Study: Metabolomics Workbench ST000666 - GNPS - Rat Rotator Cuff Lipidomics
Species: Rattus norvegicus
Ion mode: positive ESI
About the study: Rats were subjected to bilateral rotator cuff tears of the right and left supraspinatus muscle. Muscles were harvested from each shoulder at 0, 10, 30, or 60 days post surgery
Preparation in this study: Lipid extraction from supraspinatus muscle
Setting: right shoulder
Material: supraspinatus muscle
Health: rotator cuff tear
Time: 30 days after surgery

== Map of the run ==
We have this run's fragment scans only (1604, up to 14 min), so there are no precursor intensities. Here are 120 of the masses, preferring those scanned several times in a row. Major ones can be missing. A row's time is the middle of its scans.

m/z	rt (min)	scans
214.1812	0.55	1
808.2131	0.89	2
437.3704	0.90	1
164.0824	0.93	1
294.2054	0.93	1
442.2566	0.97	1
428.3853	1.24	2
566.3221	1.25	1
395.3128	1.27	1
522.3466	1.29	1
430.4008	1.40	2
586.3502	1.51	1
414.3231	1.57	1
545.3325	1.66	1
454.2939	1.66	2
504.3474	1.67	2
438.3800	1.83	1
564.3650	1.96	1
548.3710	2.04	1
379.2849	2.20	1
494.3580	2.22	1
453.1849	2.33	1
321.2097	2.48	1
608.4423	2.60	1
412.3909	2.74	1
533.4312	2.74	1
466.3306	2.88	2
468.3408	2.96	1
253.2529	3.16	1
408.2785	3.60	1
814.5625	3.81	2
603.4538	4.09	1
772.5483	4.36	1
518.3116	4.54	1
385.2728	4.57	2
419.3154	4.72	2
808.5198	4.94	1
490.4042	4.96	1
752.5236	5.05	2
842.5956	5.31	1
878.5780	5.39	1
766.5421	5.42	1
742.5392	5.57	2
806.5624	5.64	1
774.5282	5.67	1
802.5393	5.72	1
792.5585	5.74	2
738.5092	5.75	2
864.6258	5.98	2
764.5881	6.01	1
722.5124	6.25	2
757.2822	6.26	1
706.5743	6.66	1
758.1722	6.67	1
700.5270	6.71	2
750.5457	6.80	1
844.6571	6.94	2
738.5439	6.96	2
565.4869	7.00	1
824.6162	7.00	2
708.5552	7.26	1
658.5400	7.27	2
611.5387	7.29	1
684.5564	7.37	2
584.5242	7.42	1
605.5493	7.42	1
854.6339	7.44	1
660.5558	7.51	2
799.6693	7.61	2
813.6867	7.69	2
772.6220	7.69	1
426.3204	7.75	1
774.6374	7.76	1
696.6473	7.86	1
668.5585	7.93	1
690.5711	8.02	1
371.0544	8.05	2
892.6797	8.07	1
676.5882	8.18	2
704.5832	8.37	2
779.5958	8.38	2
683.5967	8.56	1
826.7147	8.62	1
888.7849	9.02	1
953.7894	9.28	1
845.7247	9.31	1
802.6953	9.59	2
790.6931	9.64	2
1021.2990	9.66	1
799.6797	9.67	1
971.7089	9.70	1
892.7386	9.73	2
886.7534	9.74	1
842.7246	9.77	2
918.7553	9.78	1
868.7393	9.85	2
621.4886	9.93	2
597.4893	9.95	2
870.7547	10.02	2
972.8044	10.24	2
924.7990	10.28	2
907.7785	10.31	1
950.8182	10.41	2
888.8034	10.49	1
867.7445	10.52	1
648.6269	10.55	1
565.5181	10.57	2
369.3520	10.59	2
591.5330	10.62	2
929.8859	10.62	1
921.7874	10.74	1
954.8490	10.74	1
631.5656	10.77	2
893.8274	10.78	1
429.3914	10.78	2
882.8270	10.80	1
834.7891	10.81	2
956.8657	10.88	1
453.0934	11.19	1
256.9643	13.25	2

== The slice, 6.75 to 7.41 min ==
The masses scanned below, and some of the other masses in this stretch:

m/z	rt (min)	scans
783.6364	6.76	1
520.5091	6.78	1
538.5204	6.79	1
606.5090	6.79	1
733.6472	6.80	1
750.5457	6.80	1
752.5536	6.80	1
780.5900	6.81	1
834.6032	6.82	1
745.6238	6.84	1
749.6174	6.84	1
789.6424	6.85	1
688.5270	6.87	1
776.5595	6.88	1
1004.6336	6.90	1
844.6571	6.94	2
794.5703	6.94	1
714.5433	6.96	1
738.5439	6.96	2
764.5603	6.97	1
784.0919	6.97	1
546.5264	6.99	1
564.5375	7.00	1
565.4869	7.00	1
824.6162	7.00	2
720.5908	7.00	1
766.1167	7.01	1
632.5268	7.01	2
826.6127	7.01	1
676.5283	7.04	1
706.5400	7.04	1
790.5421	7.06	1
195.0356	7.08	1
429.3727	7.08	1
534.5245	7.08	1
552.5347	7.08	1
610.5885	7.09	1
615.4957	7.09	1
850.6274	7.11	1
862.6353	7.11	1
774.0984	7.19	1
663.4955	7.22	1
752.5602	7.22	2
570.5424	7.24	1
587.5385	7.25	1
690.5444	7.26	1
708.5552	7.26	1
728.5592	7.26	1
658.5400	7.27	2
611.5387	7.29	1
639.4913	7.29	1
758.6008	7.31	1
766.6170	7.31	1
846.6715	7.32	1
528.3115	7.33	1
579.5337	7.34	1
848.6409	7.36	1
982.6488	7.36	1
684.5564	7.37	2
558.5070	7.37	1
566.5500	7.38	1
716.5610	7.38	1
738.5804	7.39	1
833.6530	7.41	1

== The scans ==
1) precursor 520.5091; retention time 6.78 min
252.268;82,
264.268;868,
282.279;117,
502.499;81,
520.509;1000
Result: Ion formula C34H66NO2+; adduct and structure open. Estimated probability 1.00. Likely class: Sphingolipids.
Peak assignments: 252.268 C17H34N+; 264.268 C18H34N+; 282.279 C18H36NO+; 502.499 C34H64NO+ (loss of H2O); 520.509 C34H66NO2+ precursor

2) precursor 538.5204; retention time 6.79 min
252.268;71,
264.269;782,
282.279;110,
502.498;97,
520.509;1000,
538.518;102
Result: Lipid: Cer 18:1;O2/16:0 (C34H67NO3, [M+H]+). Double-bond positions are not determined.
Peak assignments: 252.268 C17H34N+; 264.269 C18H34N+; 282.279 C18H36NO+; 502.498 C34H64NO+ (loss of 2 H2O); 520.509 C34H66NO2+ (loss of H2O); 538.518 C34H68NO3+ precursor

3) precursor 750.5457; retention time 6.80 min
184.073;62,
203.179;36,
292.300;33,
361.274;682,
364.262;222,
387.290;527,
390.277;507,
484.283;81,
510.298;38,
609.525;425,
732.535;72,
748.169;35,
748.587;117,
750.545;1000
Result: Ion formula C43H77NO7P+; adduct and structure open. Estimated probability 0.99. Likely class: Glycerophospholipids.
Peak assignments: 184.073 C5H15NO4P+; 203.179 C15H23+; 292.300 C20H38N+; 361.274 C23H37O3+; 387.290 C25H39O3+; 484.283 C25H43NO6P+; 510.298 C27H45NO6P+; 609.525 C41H69O3+; 732.535 C43H75NO6P+ (loss of H2O); 750.545 C43H77NO7P+ precursor

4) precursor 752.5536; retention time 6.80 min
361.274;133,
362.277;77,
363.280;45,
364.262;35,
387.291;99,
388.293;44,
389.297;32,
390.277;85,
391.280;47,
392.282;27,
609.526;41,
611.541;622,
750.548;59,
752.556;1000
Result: No annotation.

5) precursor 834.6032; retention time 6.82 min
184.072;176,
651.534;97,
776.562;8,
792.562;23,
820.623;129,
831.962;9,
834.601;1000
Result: PC 40:6, C48H84NO8P, [M+H]+; phosphatidylcholine by its class-specific fragments.
Peak assignments: 184.072 C5H15NO4P+; 776.562 C45H79NO7P+ (loss of C3H6O); 792.562 C46H81O8P+•; 834.601 C48H85NO8P+ precursor

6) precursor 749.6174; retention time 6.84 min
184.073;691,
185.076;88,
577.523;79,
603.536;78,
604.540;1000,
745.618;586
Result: Ion formula probably C41H86N2O7P+. Estimated probability 0.80.
Peak assignments: 184.073 C5H15NO4P+; 604.540 C35H75NO4P+

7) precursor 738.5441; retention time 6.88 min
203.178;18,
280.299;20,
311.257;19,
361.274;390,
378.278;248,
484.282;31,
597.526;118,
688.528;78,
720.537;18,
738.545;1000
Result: Likely formula C42H76NO7P ([M+H]+, ion C42H77NO7P+). Estimated probability 0.98.
Peak assignments: 280.299 C19H38N+; 311.257 C19H35O3+; 361.274 C23H37O3+; 484.282 C25H43NO6P+; 597.526 C40H69O3+; 688.528 C38H75NO7P+ (loss of C4H2); 738.545 C42H77NO7P+ precursor

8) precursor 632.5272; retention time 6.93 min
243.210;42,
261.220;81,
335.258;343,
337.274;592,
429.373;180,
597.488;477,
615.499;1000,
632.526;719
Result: [M+NH4]+ of DG 18:2_18:3, C39H66O5 (rule-based lipid annotation).
Peak assignments: 243.210 C18H27+; 261.220 C18H29O+; 335.258 C21H35O3+; 337.274 C21H37O3+; 429.373 C29H49O2+; 597.488 C39H65O4+ (loss of H2O + NH3); 615.499 C39H67O5+ (loss of NH3); 632.526 C39H70NO5+ precursor

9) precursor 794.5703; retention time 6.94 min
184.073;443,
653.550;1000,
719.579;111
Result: Ion formula C45H81NO8P+; adduct and structure open. Estimated probability 0.97.
Peak assignments: 184.073 C5H15NO4P+; 653.550 C43H73O4+

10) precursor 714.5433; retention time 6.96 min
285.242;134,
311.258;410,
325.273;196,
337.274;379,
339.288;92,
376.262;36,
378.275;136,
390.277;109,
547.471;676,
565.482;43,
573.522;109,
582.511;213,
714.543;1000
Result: Ion formula probably C40H77NO7P+.
Peak assignments: 285.242 C17H33O3+; 311.258 C19H35O3+; 325.273 C20H37O3+; 337.274 C21H37O3+; 339.288 C21H39O3+; 378.275 C19H41NO4P+; 547.471 C35H63O4+; 573.522 C38H69O3+; 714.543 C40H77NO7P+ precursor

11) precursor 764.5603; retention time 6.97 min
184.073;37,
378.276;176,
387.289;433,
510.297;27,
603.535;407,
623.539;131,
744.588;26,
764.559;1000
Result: Ion formula C44H79NO7P+; adduct and structure open. Estimated probability 0.93.
Peak assignments: 184.073 C5H15NO4P+; 378.276 C19H41NO4P+; 387.289 C25H39O3+; 510.297 C27H45NO6P+; 603.535 C39H71O4+; 623.539 C42H71O3+; 764.559 C44H79NO7P+ precursor

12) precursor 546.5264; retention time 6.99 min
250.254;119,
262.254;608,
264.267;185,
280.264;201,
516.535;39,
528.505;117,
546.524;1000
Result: Ion formula C36H68NO2+; adduct and structure open. Estimated probability 1.00.
Peak assignments: 250.254 C17H32N+; 262.254 C18H32N+; 264.267 C18H34N+; 280.264 C18H34NO+; 546.524 C36H68NO2+ precursor

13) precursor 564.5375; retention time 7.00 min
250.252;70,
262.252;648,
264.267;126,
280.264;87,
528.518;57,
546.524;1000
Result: A weak lead: Cer 36:2;O2, C36H69NO3, [M+H]+. Estimated probability 0.58.
Peak assignments: 250.252 C17H32N+; 262.252 C18H32N+; 280.264 C18H34NO+; 546.524 C36H68NO2+ (loss of H2O)

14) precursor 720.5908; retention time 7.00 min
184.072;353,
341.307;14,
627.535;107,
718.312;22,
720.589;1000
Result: [M+H]+ of PC O-32:0, C40H82NO7P (rule-based lipid annotation).
Peak assignments: 184.072 C5H15NO4P+; 720.589 C40H83NO7P+ precursor

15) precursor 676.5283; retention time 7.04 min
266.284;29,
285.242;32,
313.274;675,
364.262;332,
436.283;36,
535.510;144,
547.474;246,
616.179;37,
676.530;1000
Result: [M+H]+ of C37H74NO7P. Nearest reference: PE O-32:1; the fit is partial. Sum composition; the individual chains are not resolved.
Peak assignments: 266.284 C18H36N+; 285.242 C17H33O3+; 313.274 C19H37O3+; 676.530 C37H75NO7P+ precursor

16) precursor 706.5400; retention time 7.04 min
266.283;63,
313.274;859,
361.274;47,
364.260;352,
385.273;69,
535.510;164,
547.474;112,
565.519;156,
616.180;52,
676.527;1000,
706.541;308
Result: Ion formula probably C38H77NO8P+. Estimated probability 0.70.
Peak assignments: 266.283 C18H36N+; 313.274 C19H37O3+; 361.274 C23H37O3+; 364.260 C18H39NO4P+; 535.510 C35H67O3+; 547.474 C35H63O4+; 565.519 C36H69O4+; 676.527 C37H75NO7P+ (loss of CH2O); 706.541 C38H77NO8P+ precursor

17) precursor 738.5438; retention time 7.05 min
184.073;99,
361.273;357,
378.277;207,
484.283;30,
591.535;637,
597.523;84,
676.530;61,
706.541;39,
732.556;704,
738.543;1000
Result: Ion formula probably C42H77NO7P+. Estimated probability 0.54.
Peak assignments: 184.073 C5H15NO4P+; 361.273 C23H37O3+; 484.283 C25H43NO6P+; 591.535 C38H71O4+; 597.523 C40H69O3+; 738.543 C42H77NO7P+ precursor

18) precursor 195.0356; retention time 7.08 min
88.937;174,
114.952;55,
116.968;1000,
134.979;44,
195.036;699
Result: Reads as inorganic or metal-containing ion. Estimated probability 0.80.

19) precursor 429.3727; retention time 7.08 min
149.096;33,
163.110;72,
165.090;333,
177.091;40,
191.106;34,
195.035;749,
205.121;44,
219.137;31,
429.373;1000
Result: Ion formula C29H49O2+; adduct and structure open. A better scan would help confirm this.

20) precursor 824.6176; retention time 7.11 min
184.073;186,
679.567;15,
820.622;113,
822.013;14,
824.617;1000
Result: Ion formula C47H87NO8P+; adduct and structure open. Estimated probability 0.93. Likely class: Glycerophospholipids.
Peak assignments: 184.073 C5H15NO4P+; 824.617 C47H87NO8P+ precursor

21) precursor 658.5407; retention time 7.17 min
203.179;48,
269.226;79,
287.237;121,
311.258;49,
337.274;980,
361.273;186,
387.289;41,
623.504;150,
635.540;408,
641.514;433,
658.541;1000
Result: [M+NH4]+ of DG 18:2_20:4, C41H68O5 (rule-based lipid annotation).
Peak assignments: 203.179 C15H23+; 269.226 C20H29+; 287.237 C20H31O+; 311.258 C19H35O3+; 337.274 C21H37O3+; 361.273 C23H37O3+; 387.289 C25H39O3+; 623.504 C41H67O4+ (loss of H2O + NH3); 641.514 C41H69O5+ (loss of NH3); 658.541 C41H72NO5+ precursor

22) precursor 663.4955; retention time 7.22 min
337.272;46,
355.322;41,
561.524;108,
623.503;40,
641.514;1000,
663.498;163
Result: Appears at about the same time as scan 21, and together they fit one molecule, C41H68O5, as [M+NH4]+ there and [M+Na]+ here. The ion is then C41H68NaO5+.

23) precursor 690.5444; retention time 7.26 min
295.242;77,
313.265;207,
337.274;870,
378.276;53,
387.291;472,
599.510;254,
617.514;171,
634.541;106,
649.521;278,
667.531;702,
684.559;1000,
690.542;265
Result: Ion formula probably C38H77NO7P+.

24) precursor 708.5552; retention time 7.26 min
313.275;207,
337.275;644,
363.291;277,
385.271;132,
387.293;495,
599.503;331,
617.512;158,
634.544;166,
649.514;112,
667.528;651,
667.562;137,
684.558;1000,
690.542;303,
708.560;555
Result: Ion formula probably C45H74NO5+. Estimated probability 0.74. Likely class: Glycerolipids.
Peak assignments: 313.275 C19H37O3+; 337.275 C21H37O3+; 363.291 C23H39O3+; 387.293 C28H37N+•; 599.503 C39H67O4+; 617.512 C39H69O5+ (loss of C6H5N); 667.528 C43H71O5+ (loss of C2H3N); 690.542 C45H72NO4+ (loss of H2O); 708.560 C45H74NO5+ precursor

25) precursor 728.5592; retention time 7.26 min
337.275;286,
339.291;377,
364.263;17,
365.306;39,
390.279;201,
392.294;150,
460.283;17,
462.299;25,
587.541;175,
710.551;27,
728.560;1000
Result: Likely formula C41H78NO7P ([M+H]+, ion C41H79NO7P+). Estimated probability 0.99. Likely class: Glycerophospholipids.
Peak assignments: 337.275 C21H37O3+; 339.291 C21H39O3+; 365.306 C23H41O3+; 460.283 C23H43NO6P+; 462.299 C23H45NO6P+; 587.541 C39H71O3+; 710.551 C41H77NO6P+ (loss of H2O); 728.560 C41H79NO7P+ precursor

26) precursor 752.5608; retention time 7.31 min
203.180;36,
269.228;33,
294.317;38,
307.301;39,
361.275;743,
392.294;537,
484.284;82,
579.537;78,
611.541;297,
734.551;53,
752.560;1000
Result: [M+H]+ of PE O-38:5, C43H78NO7P. Estimated probability 0.99.
Peak assignments: 203.180 C15H23+; 294.317 C20H40N+; 361.275 C23H37O3+; 484.284 C25H43NO6P+; 579.537 C37H71O4+; 611.541 C41H71O3+; 734.551 C43H77NO6P+ (loss of H2O); 752.560 C43H79NO7P+ precursor

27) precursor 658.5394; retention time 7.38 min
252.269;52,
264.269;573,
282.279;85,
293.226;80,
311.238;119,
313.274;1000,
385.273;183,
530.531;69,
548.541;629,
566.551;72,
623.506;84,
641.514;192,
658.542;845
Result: Ion formula C41H72NO5+; adduct and structure open. Estimated probability 1.00. Likely class: Glycerolipids.
Peak assignments: 252.269 C17H34N+; 264.269 C18H34N+; 282.279 C18H36NO+; 293.226 C22H29+; 311.238 C22H31O+; 313.274 C19H37O3+; 385.273 C25H37O3+; 530.531 C36H68NO+; 623.506 C41H67O4+ (loss of H2O + NH3); 641.514 C41H69O5+ (loss of NH3); 658.542 C41H72NO5+ precursor

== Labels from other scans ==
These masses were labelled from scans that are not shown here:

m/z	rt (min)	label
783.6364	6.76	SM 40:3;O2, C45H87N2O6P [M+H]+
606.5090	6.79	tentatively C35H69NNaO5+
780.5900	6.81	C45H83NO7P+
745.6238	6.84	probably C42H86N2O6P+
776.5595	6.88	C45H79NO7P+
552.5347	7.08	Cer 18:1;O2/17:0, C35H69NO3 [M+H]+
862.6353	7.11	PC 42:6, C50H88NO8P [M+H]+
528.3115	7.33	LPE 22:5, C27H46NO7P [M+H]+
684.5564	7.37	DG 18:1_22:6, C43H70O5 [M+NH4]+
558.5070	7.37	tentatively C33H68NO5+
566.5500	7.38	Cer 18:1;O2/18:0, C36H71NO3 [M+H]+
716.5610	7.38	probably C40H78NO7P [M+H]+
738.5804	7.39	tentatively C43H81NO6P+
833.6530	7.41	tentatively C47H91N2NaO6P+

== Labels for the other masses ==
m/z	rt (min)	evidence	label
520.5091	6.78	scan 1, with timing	probably [M+H-H2O]+ of the molecule that gives 538.5204 (Cer 18:1;O2/16:0)
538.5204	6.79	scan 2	Cer 18:1;O2/16:0, C34H67NO3 [M+H]+
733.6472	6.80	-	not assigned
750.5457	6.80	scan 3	C43H77NO7P+
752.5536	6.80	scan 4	not assigned
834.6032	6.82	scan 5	PC 40:6, C48H84NO8P [M+H]+
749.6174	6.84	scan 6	tentatively C41H86N2O7P+
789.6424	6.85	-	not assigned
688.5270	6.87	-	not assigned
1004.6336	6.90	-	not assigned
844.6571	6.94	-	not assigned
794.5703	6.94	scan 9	C45H81NO8P+
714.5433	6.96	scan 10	tentatively C40H77NO7P+
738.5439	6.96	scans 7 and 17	probably C42H76NO7P [M+H]+
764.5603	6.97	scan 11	C44H79NO7P+
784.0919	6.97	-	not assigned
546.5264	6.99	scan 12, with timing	probably [M+H-H2O]+ of the molecule that gives 564.5375 (tentatively Cer 36:2;O2)
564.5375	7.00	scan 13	tentatively Cer 36:2;O2, C36H69NO3 [M+H]+
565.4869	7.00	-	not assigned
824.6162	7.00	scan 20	C47H87NO8P+
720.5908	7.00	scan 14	PC O-32:0, C40H82NO7P [M+H]+
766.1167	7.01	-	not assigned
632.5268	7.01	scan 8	DG 18:2_18:3, C39H66O5 [M+NH4]+
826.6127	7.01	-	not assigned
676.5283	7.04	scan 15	tentatively PE O-32:1 or an isomer, C37H74NO7P [M+H]+
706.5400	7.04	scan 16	tentatively C38H77NO8P+
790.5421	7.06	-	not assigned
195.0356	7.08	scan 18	probably an inorganic or metal-containing ion
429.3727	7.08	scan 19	probably C29H49O2+
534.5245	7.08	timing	probably [M+H-H2O]+ of the molecule that gives 552.5347 (Cer 18:1;O2/17:0)
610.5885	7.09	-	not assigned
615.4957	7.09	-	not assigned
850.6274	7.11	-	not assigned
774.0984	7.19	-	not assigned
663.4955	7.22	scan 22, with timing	probably [M+Na]+ of the molecule that gives 658.5400 (DG 18:2_20:4)
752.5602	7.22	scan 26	PE O-38:5, C43H78NO7P [M+H]+
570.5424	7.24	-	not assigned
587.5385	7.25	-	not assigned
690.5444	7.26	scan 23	tentatively C38H77NO7P+
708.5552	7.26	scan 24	tentatively C45H74NO5+
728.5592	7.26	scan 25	probably C41H78NO7P [M+H]+
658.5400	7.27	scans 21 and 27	DG 18:2_20:4, C41H68O5 [M+NH4]+
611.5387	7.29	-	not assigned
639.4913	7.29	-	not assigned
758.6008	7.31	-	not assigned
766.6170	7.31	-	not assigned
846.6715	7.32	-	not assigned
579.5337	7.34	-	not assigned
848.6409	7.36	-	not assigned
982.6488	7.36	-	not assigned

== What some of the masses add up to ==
- At 6.79 min, 2 masses probably come from one molecule, Cer 18:1;O2/16:0 (C34H67NO3): 538.5204 [M+H]+ and 520.5091 [M+H-H2O]+.
- At 7.00 min, 2 masses probably come from one molecule, tentatively Cer 36:2;O2 (C36H69NO3): 564.5375 [M+H]+ and 546.5264 [M+H-H2O]+.
- At 7.08 min, 2 masses probably come from one molecule, Cer 18:1;O2/17:0 (C35H69NO3): 552.5347 [M+H]+ and 534.5245 [M+H-H2O]+.
- At 7.27 min, 2 masses probably come from one molecule, DG 18:2_20:4 (C41H68O5): 658.5400 [M+NH4]+ and 663.4955 [M+Na]+.